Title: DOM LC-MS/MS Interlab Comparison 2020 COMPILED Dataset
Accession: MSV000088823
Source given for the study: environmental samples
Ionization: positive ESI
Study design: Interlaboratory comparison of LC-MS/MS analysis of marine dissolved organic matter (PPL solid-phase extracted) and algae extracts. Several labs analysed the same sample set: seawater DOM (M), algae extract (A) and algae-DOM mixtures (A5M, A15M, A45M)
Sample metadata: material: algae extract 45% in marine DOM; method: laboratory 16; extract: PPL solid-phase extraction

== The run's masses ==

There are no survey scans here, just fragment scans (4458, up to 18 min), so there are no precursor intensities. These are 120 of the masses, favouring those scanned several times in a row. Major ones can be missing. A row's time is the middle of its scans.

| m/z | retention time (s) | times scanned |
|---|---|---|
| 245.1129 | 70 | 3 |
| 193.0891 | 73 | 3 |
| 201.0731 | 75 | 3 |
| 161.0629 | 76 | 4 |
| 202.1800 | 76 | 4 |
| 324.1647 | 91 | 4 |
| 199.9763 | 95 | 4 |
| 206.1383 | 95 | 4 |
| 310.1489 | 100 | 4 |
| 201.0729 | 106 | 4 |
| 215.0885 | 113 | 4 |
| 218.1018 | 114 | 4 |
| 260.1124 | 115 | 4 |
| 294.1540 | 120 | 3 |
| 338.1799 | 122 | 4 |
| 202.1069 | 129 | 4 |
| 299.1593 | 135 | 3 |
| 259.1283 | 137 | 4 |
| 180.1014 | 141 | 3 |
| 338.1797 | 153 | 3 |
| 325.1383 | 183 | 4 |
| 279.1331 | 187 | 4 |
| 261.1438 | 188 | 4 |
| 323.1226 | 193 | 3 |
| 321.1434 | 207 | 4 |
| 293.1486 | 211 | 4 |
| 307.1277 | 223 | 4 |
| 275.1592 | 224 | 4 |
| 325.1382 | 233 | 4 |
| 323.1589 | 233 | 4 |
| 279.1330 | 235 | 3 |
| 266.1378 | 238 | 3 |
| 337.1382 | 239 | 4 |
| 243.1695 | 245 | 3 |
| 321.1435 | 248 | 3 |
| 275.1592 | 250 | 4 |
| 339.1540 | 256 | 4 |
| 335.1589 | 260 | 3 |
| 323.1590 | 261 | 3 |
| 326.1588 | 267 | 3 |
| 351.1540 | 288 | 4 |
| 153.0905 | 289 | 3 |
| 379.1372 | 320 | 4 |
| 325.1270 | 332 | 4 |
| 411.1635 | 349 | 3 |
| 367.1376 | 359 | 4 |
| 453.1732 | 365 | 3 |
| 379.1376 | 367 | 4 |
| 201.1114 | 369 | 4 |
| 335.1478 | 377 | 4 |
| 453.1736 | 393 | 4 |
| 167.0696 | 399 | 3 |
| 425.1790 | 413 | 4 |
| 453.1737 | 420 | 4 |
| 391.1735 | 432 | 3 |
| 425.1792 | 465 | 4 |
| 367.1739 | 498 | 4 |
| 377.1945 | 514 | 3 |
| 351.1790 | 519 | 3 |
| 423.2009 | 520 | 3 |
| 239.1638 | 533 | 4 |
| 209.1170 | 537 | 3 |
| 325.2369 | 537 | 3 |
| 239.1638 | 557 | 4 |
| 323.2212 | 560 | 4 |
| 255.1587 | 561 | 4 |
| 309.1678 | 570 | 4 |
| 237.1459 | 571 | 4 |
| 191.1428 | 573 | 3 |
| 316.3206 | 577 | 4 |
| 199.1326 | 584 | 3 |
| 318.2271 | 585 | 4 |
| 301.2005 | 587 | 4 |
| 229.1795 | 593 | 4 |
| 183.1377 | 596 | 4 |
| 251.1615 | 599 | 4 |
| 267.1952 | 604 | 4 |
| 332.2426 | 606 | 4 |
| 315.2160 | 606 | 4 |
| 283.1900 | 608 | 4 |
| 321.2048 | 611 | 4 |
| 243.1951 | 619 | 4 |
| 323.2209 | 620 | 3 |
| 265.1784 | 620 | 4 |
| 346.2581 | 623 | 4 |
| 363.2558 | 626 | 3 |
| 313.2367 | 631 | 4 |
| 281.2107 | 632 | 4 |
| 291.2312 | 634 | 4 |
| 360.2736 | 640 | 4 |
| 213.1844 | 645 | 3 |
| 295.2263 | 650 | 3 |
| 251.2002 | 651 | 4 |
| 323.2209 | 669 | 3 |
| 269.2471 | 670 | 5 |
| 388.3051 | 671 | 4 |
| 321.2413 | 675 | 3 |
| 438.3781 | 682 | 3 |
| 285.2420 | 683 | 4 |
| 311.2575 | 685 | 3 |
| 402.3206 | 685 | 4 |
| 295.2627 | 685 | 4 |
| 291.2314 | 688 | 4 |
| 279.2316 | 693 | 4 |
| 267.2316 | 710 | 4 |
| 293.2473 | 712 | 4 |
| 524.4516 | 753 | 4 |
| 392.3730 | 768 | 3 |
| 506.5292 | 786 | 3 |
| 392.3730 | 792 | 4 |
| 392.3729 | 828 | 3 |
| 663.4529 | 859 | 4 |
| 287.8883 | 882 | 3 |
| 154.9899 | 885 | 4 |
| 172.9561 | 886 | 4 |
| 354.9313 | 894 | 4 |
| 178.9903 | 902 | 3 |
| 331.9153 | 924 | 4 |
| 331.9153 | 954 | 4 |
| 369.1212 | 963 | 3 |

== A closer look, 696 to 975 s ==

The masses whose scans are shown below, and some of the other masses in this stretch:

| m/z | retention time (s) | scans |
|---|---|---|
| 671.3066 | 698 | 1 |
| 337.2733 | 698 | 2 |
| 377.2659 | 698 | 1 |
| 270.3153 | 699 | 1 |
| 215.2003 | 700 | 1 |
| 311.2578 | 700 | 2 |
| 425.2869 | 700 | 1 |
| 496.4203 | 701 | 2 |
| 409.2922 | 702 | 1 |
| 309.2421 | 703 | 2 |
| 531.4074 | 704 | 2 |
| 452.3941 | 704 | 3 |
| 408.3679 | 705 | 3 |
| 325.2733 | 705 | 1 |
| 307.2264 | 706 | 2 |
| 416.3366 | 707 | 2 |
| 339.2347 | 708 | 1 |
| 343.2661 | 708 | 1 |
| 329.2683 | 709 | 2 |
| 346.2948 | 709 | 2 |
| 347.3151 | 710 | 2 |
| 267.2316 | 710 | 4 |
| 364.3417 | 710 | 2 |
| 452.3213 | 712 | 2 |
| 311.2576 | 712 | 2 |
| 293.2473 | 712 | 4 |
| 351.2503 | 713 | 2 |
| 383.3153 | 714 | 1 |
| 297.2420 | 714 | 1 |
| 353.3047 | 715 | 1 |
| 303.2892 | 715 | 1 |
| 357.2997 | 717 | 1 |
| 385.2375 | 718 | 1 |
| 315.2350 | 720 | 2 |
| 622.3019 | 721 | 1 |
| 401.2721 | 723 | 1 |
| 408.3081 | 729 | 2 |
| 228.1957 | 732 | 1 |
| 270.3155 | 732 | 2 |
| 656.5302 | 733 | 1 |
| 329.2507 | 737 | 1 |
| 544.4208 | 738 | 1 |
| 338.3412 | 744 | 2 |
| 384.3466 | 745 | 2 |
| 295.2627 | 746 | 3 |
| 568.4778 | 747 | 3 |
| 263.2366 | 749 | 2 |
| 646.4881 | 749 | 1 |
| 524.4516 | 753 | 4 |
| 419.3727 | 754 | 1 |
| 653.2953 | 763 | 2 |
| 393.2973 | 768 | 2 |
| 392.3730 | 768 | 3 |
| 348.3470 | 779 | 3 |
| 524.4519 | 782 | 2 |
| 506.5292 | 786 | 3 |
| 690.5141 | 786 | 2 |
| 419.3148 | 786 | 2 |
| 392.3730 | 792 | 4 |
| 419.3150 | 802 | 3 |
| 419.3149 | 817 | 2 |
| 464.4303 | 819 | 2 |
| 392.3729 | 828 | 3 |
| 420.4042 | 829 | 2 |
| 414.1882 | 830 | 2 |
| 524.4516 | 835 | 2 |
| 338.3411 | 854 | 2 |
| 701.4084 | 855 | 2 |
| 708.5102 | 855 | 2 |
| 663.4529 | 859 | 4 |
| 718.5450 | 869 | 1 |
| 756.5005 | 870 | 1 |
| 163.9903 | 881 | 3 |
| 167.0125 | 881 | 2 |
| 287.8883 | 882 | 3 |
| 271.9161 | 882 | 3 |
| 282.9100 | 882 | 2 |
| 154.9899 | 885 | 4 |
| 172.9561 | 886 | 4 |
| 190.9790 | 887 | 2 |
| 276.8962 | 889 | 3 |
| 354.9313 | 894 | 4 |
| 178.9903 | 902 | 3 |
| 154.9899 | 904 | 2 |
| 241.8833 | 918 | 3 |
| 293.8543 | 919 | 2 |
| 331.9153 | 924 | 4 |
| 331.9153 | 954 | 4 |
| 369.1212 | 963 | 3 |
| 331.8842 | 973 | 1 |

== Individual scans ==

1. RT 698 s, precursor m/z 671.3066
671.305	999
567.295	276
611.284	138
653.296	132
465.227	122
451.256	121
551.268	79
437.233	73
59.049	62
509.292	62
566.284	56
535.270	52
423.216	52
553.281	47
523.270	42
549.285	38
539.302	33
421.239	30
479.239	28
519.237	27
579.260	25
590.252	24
Best ion formula, uncertain: C37H43N4O8+. Another ion of the same compound would help confirm this. (p = 0.58).
Peak formulas, by exact mass:
671.305 precursor
653.296 C37H41N4O7+ (H2O lost)
611.284 C35H39N4O6+ (C2H4O2 lost)
566.284 C31H40N3O7+
509.292 C34H39NO3+•
479.239 C24H35N2O8+
59.049 C3H7O+

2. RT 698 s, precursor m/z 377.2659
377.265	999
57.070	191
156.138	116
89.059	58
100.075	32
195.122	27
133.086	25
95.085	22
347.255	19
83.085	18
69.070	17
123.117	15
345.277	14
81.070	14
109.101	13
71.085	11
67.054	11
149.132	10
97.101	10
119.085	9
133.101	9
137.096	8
The ion is C21H38NaO4+. Another ion of the same compound would help confirm this. (p = 0.94).
Peak formulas, by exact mass:
377.265 precursor
347.255 C20H36NaO3+ (CH2O lost)
149.132 C11H17+
137.096 C9H13O+
133.101 C10H13+
123.117 C9H15+
119.085 C9H11+
109.101 C8H13+
97.101 C7H13+
95.085 C7H11+
83.085 C6H11+
81.070 C6H9+
71.085 C5H11+
69.070 C5H9+
67.054 C5H7+
57.070 C4H9+

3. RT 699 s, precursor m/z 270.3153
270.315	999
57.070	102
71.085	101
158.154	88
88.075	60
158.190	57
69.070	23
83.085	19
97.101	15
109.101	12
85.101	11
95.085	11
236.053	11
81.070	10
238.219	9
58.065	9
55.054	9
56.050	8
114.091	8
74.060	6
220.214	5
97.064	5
Best ion formula, uncertain: C18H40N+. The call may need more than this one scan. (p = 0.78).
Peak formulas, by exact mass:
270.315 precursor
158.190 C10H24N+
97.101 C7H13+
85.101 C6H13+
83.085 C6H11+
71.085 C5H11+
69.070 C5H9+
58.065 C3H8N+
57.070 C4H9+
55.054 C4H7+

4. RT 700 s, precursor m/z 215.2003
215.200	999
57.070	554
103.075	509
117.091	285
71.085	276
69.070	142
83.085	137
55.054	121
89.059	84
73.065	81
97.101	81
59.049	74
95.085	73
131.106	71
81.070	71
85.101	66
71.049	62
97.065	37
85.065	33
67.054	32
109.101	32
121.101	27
C13H27O2+; most likely C13H26O2 as [M+H]+. No structure assigned. (p = 0.99). Likely class: Fatty Acyls.
Peak formulas, by exact mass:
215.200 precursor
131.106 C7H15O2+ (C6H12 lost)
117.091 C6H13O2+ (C7H14 lost)
109.101 C8H13+
103.075 C5H11O2+
97.101 C7H13+
97.065 C6H9O+
95.085 C7H11+
85.101 C6H13+
85.065 C5H9O+
83.085 C6H11+
81.070 C6H9+
73.065 C4H9O+
71.085 C5H11+
71.049 C4H7O+
69.070 C5H9+
67.054 C5H7+
59.049 C3H7O+
57.070 C4H9+
55.054 C4H7+
Candidates for C13H26O2 [M+H]+, with the chance of each:
Methyl laurate, CCCCCCCCCCCC(=O)OC, p=36%
something else, p=64%

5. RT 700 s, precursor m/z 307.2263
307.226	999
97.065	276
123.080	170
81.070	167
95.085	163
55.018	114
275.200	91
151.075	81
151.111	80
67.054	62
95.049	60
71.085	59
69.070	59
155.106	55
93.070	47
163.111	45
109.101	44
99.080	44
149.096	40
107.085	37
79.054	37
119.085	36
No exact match. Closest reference: FA 18:3;O2 ([M+H-H2O]+ 293.2111), shifted by +14.0157 (+CH2). 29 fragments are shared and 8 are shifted. That gives C19H31O3+. The scaffold is a hypothesis.
Peak formulas, by exact mass:
307.226 precursor
275.200 C18H27O2+ (CH4O lost)
163.111 C11H15O+
151.111 C10H15O+
149.096 C10H13O+
123.080 C8H11O+
119.085 C9H11+
109.101 C8H13+
107.085 C8H11+
99.080 C6H11O+
97.065 C6H9O+
95.085 C7H11+
95.049 C6H7O+
93.070 C7H9+
81.070 C6H9+
79.054 C6H7+
71.085 C5H11+
69.070 C5H9+
67.054 C5H7+
55.018 C3H3O+

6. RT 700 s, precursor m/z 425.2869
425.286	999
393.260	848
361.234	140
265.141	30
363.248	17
C22H42NaO6+; most likely C22H42O6 as [M+Na]+. No structure assigned. (p = 0.98).
Peak formulas, by exact mass:
425.286 precursor
393.260 C21H38NaO5+ (CH4O lost)

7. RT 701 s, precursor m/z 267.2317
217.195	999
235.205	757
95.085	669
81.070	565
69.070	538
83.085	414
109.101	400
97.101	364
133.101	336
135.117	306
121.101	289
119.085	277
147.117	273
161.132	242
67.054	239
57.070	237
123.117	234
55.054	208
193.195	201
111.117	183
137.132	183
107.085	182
The ion is C17H31O2+. (p = 1.00).
Peak formulas, by exact mass:
235.205 C16H27O+ (CH4O lost)
217.195 C16H25+
193.195 C14H25+ (C3H6O2 lost)
137.132 C10H17+
135.117 C10H15+
133.101 C10H13+
123.117 C9H15+
121.101 C9H13+
119.085 C9H11+
111.117 C8H15+
109.101 C8H13+
107.085 C8H11+
97.101 C7H13+
95.085 C7H11+
83.085 C6H11+
81.070 C6H9+
69.070 C5H9+
67.054 C5H7+
57.070 C4H9+
55.054 C4H7+

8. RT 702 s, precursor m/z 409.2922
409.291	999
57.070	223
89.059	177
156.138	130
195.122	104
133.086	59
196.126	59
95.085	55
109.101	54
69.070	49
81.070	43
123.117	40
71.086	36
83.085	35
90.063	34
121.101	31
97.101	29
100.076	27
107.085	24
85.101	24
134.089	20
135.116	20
The ion is C22H42NaO5+. (p = 0.91).
Peak formulas, by exact mass:
409.291 precursor
195.122 C8H19O5+
135.116 C10H15+
123.117 C9H15+
121.101 C9H13+
109.101 C8H13+
107.085 C8H11+
97.101 C7H13+
95.085 C7H11+
85.101 C6H13+
83.085 C6H11+
81.070 C6H9+
71.086 C5H11+
69.070 C5H9+
57.070 C4H9+

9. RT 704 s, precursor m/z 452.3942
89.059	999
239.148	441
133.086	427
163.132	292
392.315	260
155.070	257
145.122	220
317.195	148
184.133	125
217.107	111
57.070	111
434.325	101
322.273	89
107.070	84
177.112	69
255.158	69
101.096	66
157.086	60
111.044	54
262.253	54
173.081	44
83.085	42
C24H54NO6+; most likely C24H50O6 as [M+NH4]+. No structure assigned. (p = 0.78).
Peak formulas, by exact mass:
239.148 C10H23O6+
184.133 C10H18NO2+
173.081 C8H13O4+
163.132 C8H19O3+
157.086 C8H13O3+
155.070 C8H11O3+
145.122 C8H17O2+
111.044 C6H7O2+
107.070 C4H11O3+
101.096 C6H13O+
83.085 C6H11+
57.070 C4H9+
Candidates for C24H50O6 [M+NH4]+, with the chance of each:
CCCCCCCCCCCCCCOCCOCCOCCOCCOCCO, p=30%
CCCCCCCCCCOCCOCCOCCOCCOCCOCCCC, p=9%
something else, p=61%

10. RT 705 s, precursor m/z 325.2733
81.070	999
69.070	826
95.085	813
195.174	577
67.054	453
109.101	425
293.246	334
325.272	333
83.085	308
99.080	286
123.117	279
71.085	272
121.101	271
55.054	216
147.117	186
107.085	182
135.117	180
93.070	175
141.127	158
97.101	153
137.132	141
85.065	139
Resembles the [M+H]+ spectrum of FA 20:3;O2 (m/z 339.2530); the precursor differs by +H2 -O. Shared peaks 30, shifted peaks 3. So [M+H]+ of C20H36O3. Most simply a carbonyl reduced to CH2, position undetermined. The link is tentative.
Peak formulas, by exact mass:
325.272 precursor
147.117 C11H15+
137.132 C10H17+
135.117 C10H15+
123.117 C9H15+
121.101 C9H13+
109.101 C8H13+
107.085 C8H11+
97.101 C7H13+
95.085 C7H11+
93.070 C7H9+
83.085 C6H11+
81.070 C6H9+
71.085 C5H11+
69.070 C5H9+
67.054 C5H7+
55.054 C4H7+

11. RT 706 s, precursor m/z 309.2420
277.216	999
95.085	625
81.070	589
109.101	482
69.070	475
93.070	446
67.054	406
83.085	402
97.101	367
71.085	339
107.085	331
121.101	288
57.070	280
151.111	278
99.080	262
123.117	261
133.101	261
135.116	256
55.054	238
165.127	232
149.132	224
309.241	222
Tentatively the lipid FA 18:3;O methyl ester (C19H32O3, [M+H]+). (p = 0.63).
Peak formulas, by exact mass:
309.241 precursor
277.216 C18H29O2+ (CH4O lost)
165.127 C11H17O+
151.111 C10H15O+
149.132 C11H17+
135.116 C10H15+
133.101 C10H13+
123.117 C9H15+
121.101 C9H13+
109.101 C8H13+
107.085 C8H11+
99.080 C6H11O+
97.101 C7H13+
95.085 C7H11+
93.070 C7H9+
83.085 C6H11+
81.070 C6H9+
71.085 C5H11+
69.070 C5H9+
67.054 C5H7+
57.070 C4H9+
55.054 C4H7+

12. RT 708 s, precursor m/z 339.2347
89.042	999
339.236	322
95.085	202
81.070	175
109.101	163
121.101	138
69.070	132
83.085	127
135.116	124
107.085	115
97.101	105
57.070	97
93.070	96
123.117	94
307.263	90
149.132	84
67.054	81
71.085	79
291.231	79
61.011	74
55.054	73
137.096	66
The ion is best explained as C20H35O2S+.
Peak formulas, by exact mass:
339.236 precursor
307.263 C20H35O2+ (S lost)
291.231 C19H31O2+ (CH4S lost)
149.132 C11H17+
137.096 C9H13O+
135.116 C10H15+
123.117 C9H15+
121.101 C9H13+
109.101 C8H13+
107.085 C8H11+
97.101 C7H13+
95.085 C7H11+
93.070 C7H9+
89.042 C4H9S+
83.085 C6H11+
81.070 C6H9+
71.085 C5H11+
69.070 C5H9+
67.054 C5H7+
61.011 C2H5S+
57.070 C4H9+
55.054 C4H7+

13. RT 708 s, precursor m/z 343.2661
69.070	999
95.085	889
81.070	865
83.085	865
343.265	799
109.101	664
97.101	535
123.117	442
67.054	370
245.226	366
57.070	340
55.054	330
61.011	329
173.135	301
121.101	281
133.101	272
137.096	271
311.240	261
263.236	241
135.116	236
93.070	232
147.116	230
Best ion formula, uncertain: C20H39O2S+. (p = 0.56).
Peak formulas, by exact mass:
343.265 precursor
311.240 C19H35OS+ (CH4O lost)
263.236 C18H31O+
245.226 C18H29+
173.135 C10H21S+
147.116 C11H15+
137.096 C9H13O+
135.116 C10H15+
133.101 C10H13+
123.117 C9H15+
121.101 C9H13+
109.101 C8H13+
97.101 C7H13+
95.085 C7H11+
93.070 C7H9+
83.085 C6H11+
81.070 C6H9+
69.070 C5H9+
67.054 C5H7+
61.011 C2H5S+
57.070 C4H9+
55.054 C4H7+

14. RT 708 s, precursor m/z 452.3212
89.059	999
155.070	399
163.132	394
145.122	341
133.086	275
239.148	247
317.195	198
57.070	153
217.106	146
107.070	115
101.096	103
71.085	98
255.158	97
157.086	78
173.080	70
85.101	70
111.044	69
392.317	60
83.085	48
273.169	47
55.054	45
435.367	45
Likely Bis[2-(2-butoxyethoxy)ethyl] hexandioate, CCCCOCCOCCOC(=O)CCCCC(=O)OCCOCCOCCCC (C22H42O8, [M+NH4]+). (p = 0.71).
Peak formulas, by exact mass:
239.148 C10H23O6+
217.106 C10H17O5+
173.080 C8H13O4+
163.132 C8H19O3+ (piece *OCCOCCOCCCC)
157.086 C8H13O3+
155.070 C8H11O3+
145.122 C8H17O2+ (piece *CCOCCOCCCC)
133.086 C6H13O3+
111.044 C6H7O2+
107.070 C4H11O3+
101.096 C6H13O+ (piece *CCOCCCC)
89.059 C4H9O2+
85.101 C6H13+
83.085 C6H11+
71.085 C5H11+
57.070 C4H9+ (piece *CCCC)
55.054 C4H7+
Candidates for C22H42O8 [M+NH4]+, with the chance of each:
Bis[2-(2-butoxyethoxy)ethyl] hexandioate, CCCCOCCOCCOC(=O)CCCCC(=O)OCCOCCOCCCC, p=71%
something else, p=29%

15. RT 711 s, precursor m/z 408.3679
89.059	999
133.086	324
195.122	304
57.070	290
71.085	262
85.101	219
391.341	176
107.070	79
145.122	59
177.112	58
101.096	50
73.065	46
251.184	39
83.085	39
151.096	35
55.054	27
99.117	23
Tentatively 2-[2-[2-(2-tetradecoxyethoxy)ethoxy]ethoxy]ethanol, CCCCCCCCCCCCCCOCCOCCOCCOCCO or a related isomer (C22H46O5, [M+NH4]+). (p = 0.69). Likely class: Organooxygen compounds.
Peak formulas, by exact mass:
391.341 C22H47O5+ (NH3 lost)
195.122 C8H19O5+
145.122 C8H17O2+
107.070 C4H11O3+
101.096 C6H13O+
85.101 C6H13+
73.065 C4H9O+
71.085 C5H11+
57.070 C4H9+

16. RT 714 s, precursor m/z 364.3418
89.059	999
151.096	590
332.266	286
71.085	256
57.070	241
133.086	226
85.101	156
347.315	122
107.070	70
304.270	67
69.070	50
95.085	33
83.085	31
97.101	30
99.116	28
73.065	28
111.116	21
Tentatively 2-[2-(2-tetradecoxyethoxy)ethoxy]ethanol, CCCCCCCCCCCCCCOCCOCCOCCO or a related isomer (C20H42O4, [M+NH4]+). (p = 0.58). Likely class: Organooxygen compounds.
Peak formulas, by exact mass:
347.315 C20H43O4+ (NH3 lost)
151.096 C6H15O4+
107.070 C4H11O3+
85.101 C6H13+
71.085 C5H11+
69.070 C5H9+
57.070 C4H9+

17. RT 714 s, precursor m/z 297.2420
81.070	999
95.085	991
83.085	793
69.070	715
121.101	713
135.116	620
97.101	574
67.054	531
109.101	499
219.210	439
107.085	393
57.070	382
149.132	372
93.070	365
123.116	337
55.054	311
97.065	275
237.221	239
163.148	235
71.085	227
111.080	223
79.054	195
Tentatively the lipid FA 18:1;O2 (C18H34O4, [M+H-H2O]+). (p = 0.52).
Peak formulas, by exact mass:
237.221 C16H29O+ (C2H4O2 lost)
219.210 C16H27+ (C2H6O3 lost)
163.148 C12H19+
149.132 C11H17+
135.116 C10H15+
123.116 C9H15+
121.101 C9H13+
111.080 C7H11O+
109.101 C8H13+
107.085 C8H11+
97.101 C7H13+
97.065 C6H9O+
95.085 C7H11+
93.070 C7H9+
83.085 C6H11+
81.070 C6H9+
79.054 C6H7+
71.085 C5H11+
69.070 C5H9+
67.054 C5H7+
57.070 C4H9+
55.054 C4H7+

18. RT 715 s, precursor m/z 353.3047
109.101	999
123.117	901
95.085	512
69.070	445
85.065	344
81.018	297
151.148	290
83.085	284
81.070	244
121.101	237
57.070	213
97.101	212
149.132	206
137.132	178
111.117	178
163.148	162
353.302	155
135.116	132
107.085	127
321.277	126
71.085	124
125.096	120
C22H41O3+; most likely C22H40O3 as [M+H]+. No structure assigned. (p = 0.77).
Peak formulas, by exact mass:
353.302 precursor
163.148 C12H19+
151.148 C11H19+
149.132 C11H17+
137.132 C10H17+
135.116 C10H15+
125.096 C8H13O+
123.117 C9H15+
121.101 C9H13+
111.117 C8H15+
109.101 C8H13+
107.085 C8H11+
97.101 C7H13+
95.085 C7H11+
85.065 C5H9O+
83.085 C6H11+
81.070 C6H9+
71.085 C5H11+
69.070 C5H9+
57.070 C4H9+

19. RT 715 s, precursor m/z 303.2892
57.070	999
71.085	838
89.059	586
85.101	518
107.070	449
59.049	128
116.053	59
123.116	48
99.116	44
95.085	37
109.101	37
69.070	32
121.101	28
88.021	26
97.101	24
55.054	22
Tentatively 2-(2-tetradecoxyethoxy)ethanol, CCCCCCCCCCCCCCOCCOCCO or a related isomer (C18H38O3, [M+H]+). (p = 0.56). Likely class: Organooxygen compounds.
Peak formulas, by exact mass:
123.116 C9H15+
107.070 C4H11O3+
99.116 C7H15+
85.101 C6H13+
71.085 C5H11+
59.049 C3H7O+
57.070 C4H9+

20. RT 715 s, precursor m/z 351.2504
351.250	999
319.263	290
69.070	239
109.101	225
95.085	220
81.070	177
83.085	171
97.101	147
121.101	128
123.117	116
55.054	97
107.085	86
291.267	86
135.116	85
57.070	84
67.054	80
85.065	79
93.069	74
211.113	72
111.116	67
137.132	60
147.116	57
Best ion formula, uncertain: C19H36NaO4+. (p = 0.78).
Peak formulas, by exact mass:
351.250 precursor
147.116 C11H15+
137.132 C10H17+
135.116 C10H15+
123.117 C9H15+
121.101 C9H13+
111.116 C8H15+
109.101 C8H13+
107.085 C8H11+
97.101 C7H13+
95.085 C7H11+
93.069 C7H9+
85.065 C5H9O+
83.085 C6H11+
81.070 C6H9+
69.070 C5H9+
67.054 C5H7+
57.070 C4H9+
55.054 C4H7+

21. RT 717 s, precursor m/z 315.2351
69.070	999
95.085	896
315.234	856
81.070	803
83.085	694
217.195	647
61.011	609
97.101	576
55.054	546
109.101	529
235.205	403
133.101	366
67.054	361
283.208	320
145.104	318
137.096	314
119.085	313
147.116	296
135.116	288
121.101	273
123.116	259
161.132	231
Neutral losses: CH4O to 283.208. Candidate ion formulas, none certain: C18H35O2S+ 0.79. Assuming C18H35O2S+: fragments: 283.208 C17H31OS+, 235.205 C16H27O+, 217.195 C16H25+, 161.132 C12H17+, 147.116 C11H15+, 145.104 C8H17S+, 137.096 C9H13O+, 135.116 C10H15+, 133.101 C10H13+, 123.116 C9H15+, 121.101 C9H13+, 119.085 C9H11+, 109.101 C8H13+, 97.101 C7H13+, 95.085 C7H11+, 83.085 C6H11+, 81.070 C6H9+, 69.070 C5H9+, 67.054 C5H7+, 61.011 C2H5S+, 55.054 C4H7+.

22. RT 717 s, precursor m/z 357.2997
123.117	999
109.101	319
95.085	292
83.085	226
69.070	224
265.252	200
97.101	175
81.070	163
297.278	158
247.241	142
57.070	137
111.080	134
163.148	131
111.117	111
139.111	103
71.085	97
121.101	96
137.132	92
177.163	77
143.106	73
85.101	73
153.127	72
C21H41O4+; most likely C21H40O4 as [M+H]+. No structure assigned. (p = 0.98).
Peak formulas, by exact mass:
297.278 C19H37O2+ (C2H4O2 lost)
265.252 C18H33O+ (C3H8O3 lost)
247.241 C18H31+
177.163 C13H21+
163.148 C12H19+
153.127 C10H17O+
143.106 C8H15O2+
139.111 C9H15O+
137.132 C10H17+
123.117 C9H15+
121.101 C9H13+
111.117 C8H15+
111.080 C7H11O+
109.101 C8H13+
97.101 C7H13+
95.085 C7H11+
85.101 C6H13+
83.085 C6H11+
81.070 C6H9+
71.085 C5H11+
69.070 C5H9+
57.070 C4H9+

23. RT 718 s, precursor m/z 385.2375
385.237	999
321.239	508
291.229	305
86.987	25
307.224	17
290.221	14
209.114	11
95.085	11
Best ion formula, uncertain: C19H38NaO4S+. (p = 0.73).
Peak formulas, by exact mass:
385.237 precursor
321.239 C18H34NaO3+ (CH4OS lost)
291.229 C17H32NaO2+ (C2H6O2S lost)
86.987 CH4NaOS+

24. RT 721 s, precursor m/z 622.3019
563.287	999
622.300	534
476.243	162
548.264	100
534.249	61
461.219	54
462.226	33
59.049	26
Neutral losses: C6H10O4 to 476.243. Candidate ion formulas, none certain: C35H44NO9+ 0.09.

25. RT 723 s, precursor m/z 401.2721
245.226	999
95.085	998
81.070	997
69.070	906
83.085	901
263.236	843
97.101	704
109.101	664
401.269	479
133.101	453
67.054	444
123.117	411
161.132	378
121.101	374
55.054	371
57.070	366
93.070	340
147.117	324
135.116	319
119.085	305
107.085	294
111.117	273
Low-mass fragments fit 161.132 C12H17+, 147.117 C11H15+, 135.116 C10H15+, 133.101 C10H13+, 123.117 C9H15+, 121.101 C9H13+, 119.085 C9H11+, 111.117 C8H15+, 109.101 C8H13+, 107.085 C8H11+, 97.101 C7H13+, 95.085 C7H11+, 93.070 C7H9+, 83.085 C6H11+, 81.070 C6H9+, 69.070 C5H9+, 67.054 C5H7+, 57.070 C4H9+, 55.054 C4H7+. Candidate ion formulas, none certain: C22H41O4S+ 0.19.

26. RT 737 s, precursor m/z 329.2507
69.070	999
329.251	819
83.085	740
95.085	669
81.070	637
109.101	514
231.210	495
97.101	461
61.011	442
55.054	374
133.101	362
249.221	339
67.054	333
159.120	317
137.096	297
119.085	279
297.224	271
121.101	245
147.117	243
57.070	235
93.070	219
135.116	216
Neutral losses: CH4O to 297.224. Low-mass fragments fit 121.101 C9H13+, 119.085 C9H11+, 109.101 C8H13+, 97.101 C7H13+, 95.085 C7H11+, 93.070 C7H9+, 83.085 C6H11+, 81.070 C6H9+, 69.070 C5H9+, 67.054 C5H7+, 57.070 C4H9+, 55.054 C4H7+. Candidate ion formulas, none certain: C19H37O2S+ 0.22.

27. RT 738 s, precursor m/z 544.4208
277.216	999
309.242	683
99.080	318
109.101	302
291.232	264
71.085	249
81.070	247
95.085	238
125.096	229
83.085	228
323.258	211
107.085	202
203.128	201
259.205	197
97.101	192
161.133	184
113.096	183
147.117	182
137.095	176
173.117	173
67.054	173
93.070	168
Best ion formula, uncertain: C30H58NO7+. (p = 0.72).
Peak formulas, by exact mass:
323.258 C20H35O3+
309.242 C19H33O3+
291.232 C19H31O2+
277.216 C18H29O2+
259.205 C18H27O+
203.128 C10H19O4+
173.117 C9H17O3+
161.133 C12H17+
147.117 C11H15+
137.095 C9H13O+
125.096 C8H13O+
113.096 C7H13O+
109.101 C8H13+
107.085 C8H11+
99.080 C6H11O+
97.101 C7H13+
95.085 C7H11+
93.070 C7H9+
83.085 C6H11+
81.070 C6H9+
71.085 C5H11+
67.054 C5H7+

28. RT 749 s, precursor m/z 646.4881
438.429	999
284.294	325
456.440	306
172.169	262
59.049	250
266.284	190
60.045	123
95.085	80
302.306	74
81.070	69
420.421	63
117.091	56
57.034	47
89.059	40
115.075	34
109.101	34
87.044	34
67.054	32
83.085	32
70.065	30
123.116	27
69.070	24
Candidate ion formulas, none certain: C35H68NO9+ 0.74. Assuming C35H68NO9+: assigned ions: 456.440 C28H58NO3+, 438.429 C28H56NO2+, 302.306 C18H40NO2+, 284.294 C18H38NO+, 266.284 C18H36N+, 172.169 C10H22NO+, 117.091 C6H13O2+, 95.085 C7H11+, 81.070 C6H9+, 59.049 C3H7O+, 57.034 C3H5O+.

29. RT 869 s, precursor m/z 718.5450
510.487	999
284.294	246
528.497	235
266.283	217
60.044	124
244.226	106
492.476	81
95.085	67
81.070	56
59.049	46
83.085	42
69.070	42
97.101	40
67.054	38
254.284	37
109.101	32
C39H76NO10+; most likely C39H75NO10 as [M+H]+. No structure assigned. (p = 0.93). Likely class: Sphingolipids.
Peak formulas, by exact mass:
528.497 C32H66NO4+
510.487 C32H64NO3+
492.476 C32H62NO2+
284.294 C18H38NO+
266.283 C18H36N+
244.226 C14H30NO2+
95.085 C7H11+
83.085 C6H11+
81.070 C6H9+
69.070 C5H9+
60.044 C2H6NO+
59.049 C3H7O+
Candidates for C39H75NO10 [M+H]+, with the chance of each:
CCCCCCCCCCCCCCCC(O)C(COC1OC(C(=O)OC)C(O)C(O)C1O)NC(=O)C(O)CCCCCCCCCCCC, p=16%
something else, p=84%

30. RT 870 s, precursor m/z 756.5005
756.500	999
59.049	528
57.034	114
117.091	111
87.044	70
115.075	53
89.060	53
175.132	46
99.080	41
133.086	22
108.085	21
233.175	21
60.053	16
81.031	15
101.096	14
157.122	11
Comes out with scan 29, and together they fit one molecule, C39H75NO10, as [M+H]+ there and [M+K]+ here. The ion is then C39H75KNO10+.
Peak formulas, by exact mass:
756.500 precursor
175.132 C9H19O3+
117.091 C6H13O2+
115.075 C6H11O2+
99.080 C6H11O+
87.044 C4H7O2+
59.049 C3H7O+
57.034 C3H5O+

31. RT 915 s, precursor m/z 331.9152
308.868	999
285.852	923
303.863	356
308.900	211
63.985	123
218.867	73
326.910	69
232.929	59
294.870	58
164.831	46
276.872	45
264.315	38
Likely inorganic or metal-containing ion. (p = 0.80)

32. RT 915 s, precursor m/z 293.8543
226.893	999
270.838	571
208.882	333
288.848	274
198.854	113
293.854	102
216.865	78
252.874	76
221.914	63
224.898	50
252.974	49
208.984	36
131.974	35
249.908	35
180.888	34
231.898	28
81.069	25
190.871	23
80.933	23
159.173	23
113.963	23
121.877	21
Likely inorganic or metal-containing ion. (p = 0.80)

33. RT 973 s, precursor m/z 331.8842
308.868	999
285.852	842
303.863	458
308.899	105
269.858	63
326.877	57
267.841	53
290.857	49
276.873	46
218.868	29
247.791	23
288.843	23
Likely inorganic or metal-containing ion. (p = 0.80)

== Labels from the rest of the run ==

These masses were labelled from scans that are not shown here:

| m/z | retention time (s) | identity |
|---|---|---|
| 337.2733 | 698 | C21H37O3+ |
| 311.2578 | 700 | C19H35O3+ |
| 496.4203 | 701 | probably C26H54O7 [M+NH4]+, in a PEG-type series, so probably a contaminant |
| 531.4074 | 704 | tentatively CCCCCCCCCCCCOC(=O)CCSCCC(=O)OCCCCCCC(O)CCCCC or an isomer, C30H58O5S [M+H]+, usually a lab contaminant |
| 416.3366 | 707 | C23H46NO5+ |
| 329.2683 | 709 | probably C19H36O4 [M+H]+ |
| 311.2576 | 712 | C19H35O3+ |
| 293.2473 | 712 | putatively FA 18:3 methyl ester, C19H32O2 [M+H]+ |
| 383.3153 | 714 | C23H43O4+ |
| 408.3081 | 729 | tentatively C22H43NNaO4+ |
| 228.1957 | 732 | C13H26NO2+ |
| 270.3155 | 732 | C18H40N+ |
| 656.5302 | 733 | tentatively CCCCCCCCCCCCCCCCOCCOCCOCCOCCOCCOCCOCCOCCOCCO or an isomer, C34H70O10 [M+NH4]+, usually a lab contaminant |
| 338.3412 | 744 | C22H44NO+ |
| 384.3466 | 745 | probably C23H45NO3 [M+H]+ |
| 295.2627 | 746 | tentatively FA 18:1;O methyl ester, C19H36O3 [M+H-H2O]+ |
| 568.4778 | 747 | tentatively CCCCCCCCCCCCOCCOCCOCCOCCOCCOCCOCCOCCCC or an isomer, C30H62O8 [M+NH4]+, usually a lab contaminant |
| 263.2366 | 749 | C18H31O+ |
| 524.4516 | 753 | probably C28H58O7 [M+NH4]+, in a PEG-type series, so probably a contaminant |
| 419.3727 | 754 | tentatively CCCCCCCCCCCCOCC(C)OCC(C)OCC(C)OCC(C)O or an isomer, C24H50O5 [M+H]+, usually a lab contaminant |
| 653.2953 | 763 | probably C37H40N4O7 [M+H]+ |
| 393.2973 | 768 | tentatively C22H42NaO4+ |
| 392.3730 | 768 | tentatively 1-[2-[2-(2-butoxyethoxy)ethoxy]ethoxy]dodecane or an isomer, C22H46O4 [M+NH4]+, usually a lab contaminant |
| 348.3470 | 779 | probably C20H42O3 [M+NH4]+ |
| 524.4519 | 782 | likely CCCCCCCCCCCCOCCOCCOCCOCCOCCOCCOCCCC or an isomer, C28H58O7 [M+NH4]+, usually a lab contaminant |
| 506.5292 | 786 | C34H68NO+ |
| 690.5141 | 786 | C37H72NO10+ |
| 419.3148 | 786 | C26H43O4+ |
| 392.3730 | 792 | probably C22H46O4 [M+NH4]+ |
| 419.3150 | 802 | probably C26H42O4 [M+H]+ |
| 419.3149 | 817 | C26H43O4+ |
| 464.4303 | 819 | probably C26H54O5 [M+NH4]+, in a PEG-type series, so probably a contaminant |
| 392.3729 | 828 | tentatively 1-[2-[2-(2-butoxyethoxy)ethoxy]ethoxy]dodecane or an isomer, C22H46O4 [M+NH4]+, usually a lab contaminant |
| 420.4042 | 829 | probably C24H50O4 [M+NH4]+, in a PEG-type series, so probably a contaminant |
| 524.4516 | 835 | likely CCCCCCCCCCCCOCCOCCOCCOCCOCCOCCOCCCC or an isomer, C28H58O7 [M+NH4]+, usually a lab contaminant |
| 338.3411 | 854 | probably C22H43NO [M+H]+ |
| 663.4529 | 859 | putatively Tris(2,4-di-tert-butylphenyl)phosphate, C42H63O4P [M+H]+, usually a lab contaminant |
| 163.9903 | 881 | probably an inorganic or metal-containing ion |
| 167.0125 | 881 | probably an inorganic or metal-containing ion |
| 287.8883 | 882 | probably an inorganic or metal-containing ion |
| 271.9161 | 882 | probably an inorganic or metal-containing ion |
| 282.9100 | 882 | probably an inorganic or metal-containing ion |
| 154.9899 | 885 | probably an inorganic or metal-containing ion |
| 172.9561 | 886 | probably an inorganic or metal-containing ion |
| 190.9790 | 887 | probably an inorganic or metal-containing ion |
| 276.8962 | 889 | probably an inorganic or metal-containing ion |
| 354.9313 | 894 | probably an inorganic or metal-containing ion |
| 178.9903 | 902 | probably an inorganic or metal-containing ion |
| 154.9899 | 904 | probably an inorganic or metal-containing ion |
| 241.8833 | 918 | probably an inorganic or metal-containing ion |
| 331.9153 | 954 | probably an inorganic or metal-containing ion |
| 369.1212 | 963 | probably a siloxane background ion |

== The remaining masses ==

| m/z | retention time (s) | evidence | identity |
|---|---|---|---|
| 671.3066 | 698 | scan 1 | tentatively C37H43N4O8+ |
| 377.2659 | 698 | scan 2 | probably C21H38NaO4+ |
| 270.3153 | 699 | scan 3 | tentatively C18H40N+ |
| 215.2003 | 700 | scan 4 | probably C13H26O2 [M+H]+ |
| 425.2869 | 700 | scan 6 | probably C22H42O6 [M+Na]+ |
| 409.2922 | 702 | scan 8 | C22H42NaO5+ |
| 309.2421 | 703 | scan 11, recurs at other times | tentatively FA 18:3;O methyl ester, C19H32O3 [M+H]+ (perhaps background, or a peak's tail) |
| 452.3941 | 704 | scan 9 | probably C24H50O6 [M+NH4]+, in a PEG-type series, so probably a contaminant |
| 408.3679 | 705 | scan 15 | tentatively 2-[2-[2-(2-tetradecoxyethoxy)ethoxy]ethoxy]ethanol or an isomer, C22H46O5 [M+NH4]+, usually a lab contaminant |
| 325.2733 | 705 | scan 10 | probably C20H36O3 [M+H]+ |
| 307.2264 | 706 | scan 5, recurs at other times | C19H31O3+ (perhaps background, or a peak's tail) |
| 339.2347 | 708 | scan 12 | C20H35O2S+ |
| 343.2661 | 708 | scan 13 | tentatively C20H39O2S+ |
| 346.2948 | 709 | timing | probably [M+NH4]+ of the molecule that gives 329.2683 (C19H36O4) |
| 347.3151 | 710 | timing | probably [M+H]+ of the molecule that gives 364.3417 (tentatively 2-[2-(2-tetradecoxyethoxy)ethoxy]ethanol or an isomer), usually a lab contaminant |
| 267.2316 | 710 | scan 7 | C17H31O2+ |
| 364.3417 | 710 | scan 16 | tentatively 2-[2-(2-tetradecoxyethoxy)ethoxy]ethanol or an isomer, C20H42O4 [M+NH4]+, usually a lab contaminant |
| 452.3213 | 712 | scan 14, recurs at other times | likely Bis[2-(2-butoxyethoxy)ethyl] hexandioate, C22H42O8 [M+NH4]+, usually a lab contaminant (perhaps background, or a peak's tail) |
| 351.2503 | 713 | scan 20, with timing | probably [M+Na]+ of the molecule that gives 329.2683 (C19H36O4) |
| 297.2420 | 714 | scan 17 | tentatively FA 18:1;O2, C18H34O4 [M+H-H2O]+ |
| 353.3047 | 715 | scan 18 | probably C22H40O3 [M+H]+ |
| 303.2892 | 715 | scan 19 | tentatively 2-(2-tetradecoxyethoxy)ethanol or an isomer, C18H38O3 [M+H]+, usually a lab contaminant |
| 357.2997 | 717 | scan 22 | probably C21H40O4 [M+H]+ |
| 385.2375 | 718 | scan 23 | tentatively C19H38NaO4S+ |
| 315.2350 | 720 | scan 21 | unassigned |
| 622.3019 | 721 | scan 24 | unassigned |
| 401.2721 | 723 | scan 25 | unassigned |
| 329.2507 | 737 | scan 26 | unassigned |
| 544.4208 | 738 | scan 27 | tentatively C30H58NO7+ |
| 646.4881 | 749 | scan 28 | unassigned |
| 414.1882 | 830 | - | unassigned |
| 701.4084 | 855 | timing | probably [M+K]+ of the molecule that gives 663.4529 (putatively Tris(2,4-di-tert-butylphenyl)phosphate), usually a lab contaminant |
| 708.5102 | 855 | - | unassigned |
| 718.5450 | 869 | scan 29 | probably C39H75NO10 [M+H]+ |
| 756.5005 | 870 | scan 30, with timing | probably [M+K]+ of the molecule that gives 718.5450 (C39H75NO10) |
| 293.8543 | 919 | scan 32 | probably an inorganic or metal-containing ion |
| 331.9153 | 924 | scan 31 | probably an inorganic or metal-containing ion |
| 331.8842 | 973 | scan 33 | probably an inorganic or metal-containing ion |

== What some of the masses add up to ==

- At 709 s, 3 masses probably come from one molecule, C19H36O4: 329.2683 [M+H]+, 351.2503 [M+Na]+ and 346.2948 [M+NH4]+.
- At 710 s, 2 masses probably come from one molecule, tentatively 2-[2-(2-tetradecoxyethoxy)ethoxy]ethanol or an isomer (C20H42O4), usually a lab contaminant: 364.3417 [M+NH4]+ and 347.3151 [M+H]+.
- At 859 s, 2 masses probably come from one molecule, putatively Tris(2,4-di-tert-butylphenyl)phosphate (C42H63O4P), usually a lab contaminant: 663.4529 [M+H]+ and 701.4084 [M+K]+.
- At 869 s, 2 masses probably come from one molecule, C39H75NO10: 718.5450 [M+H]+ and 756.5005 [M+K]+.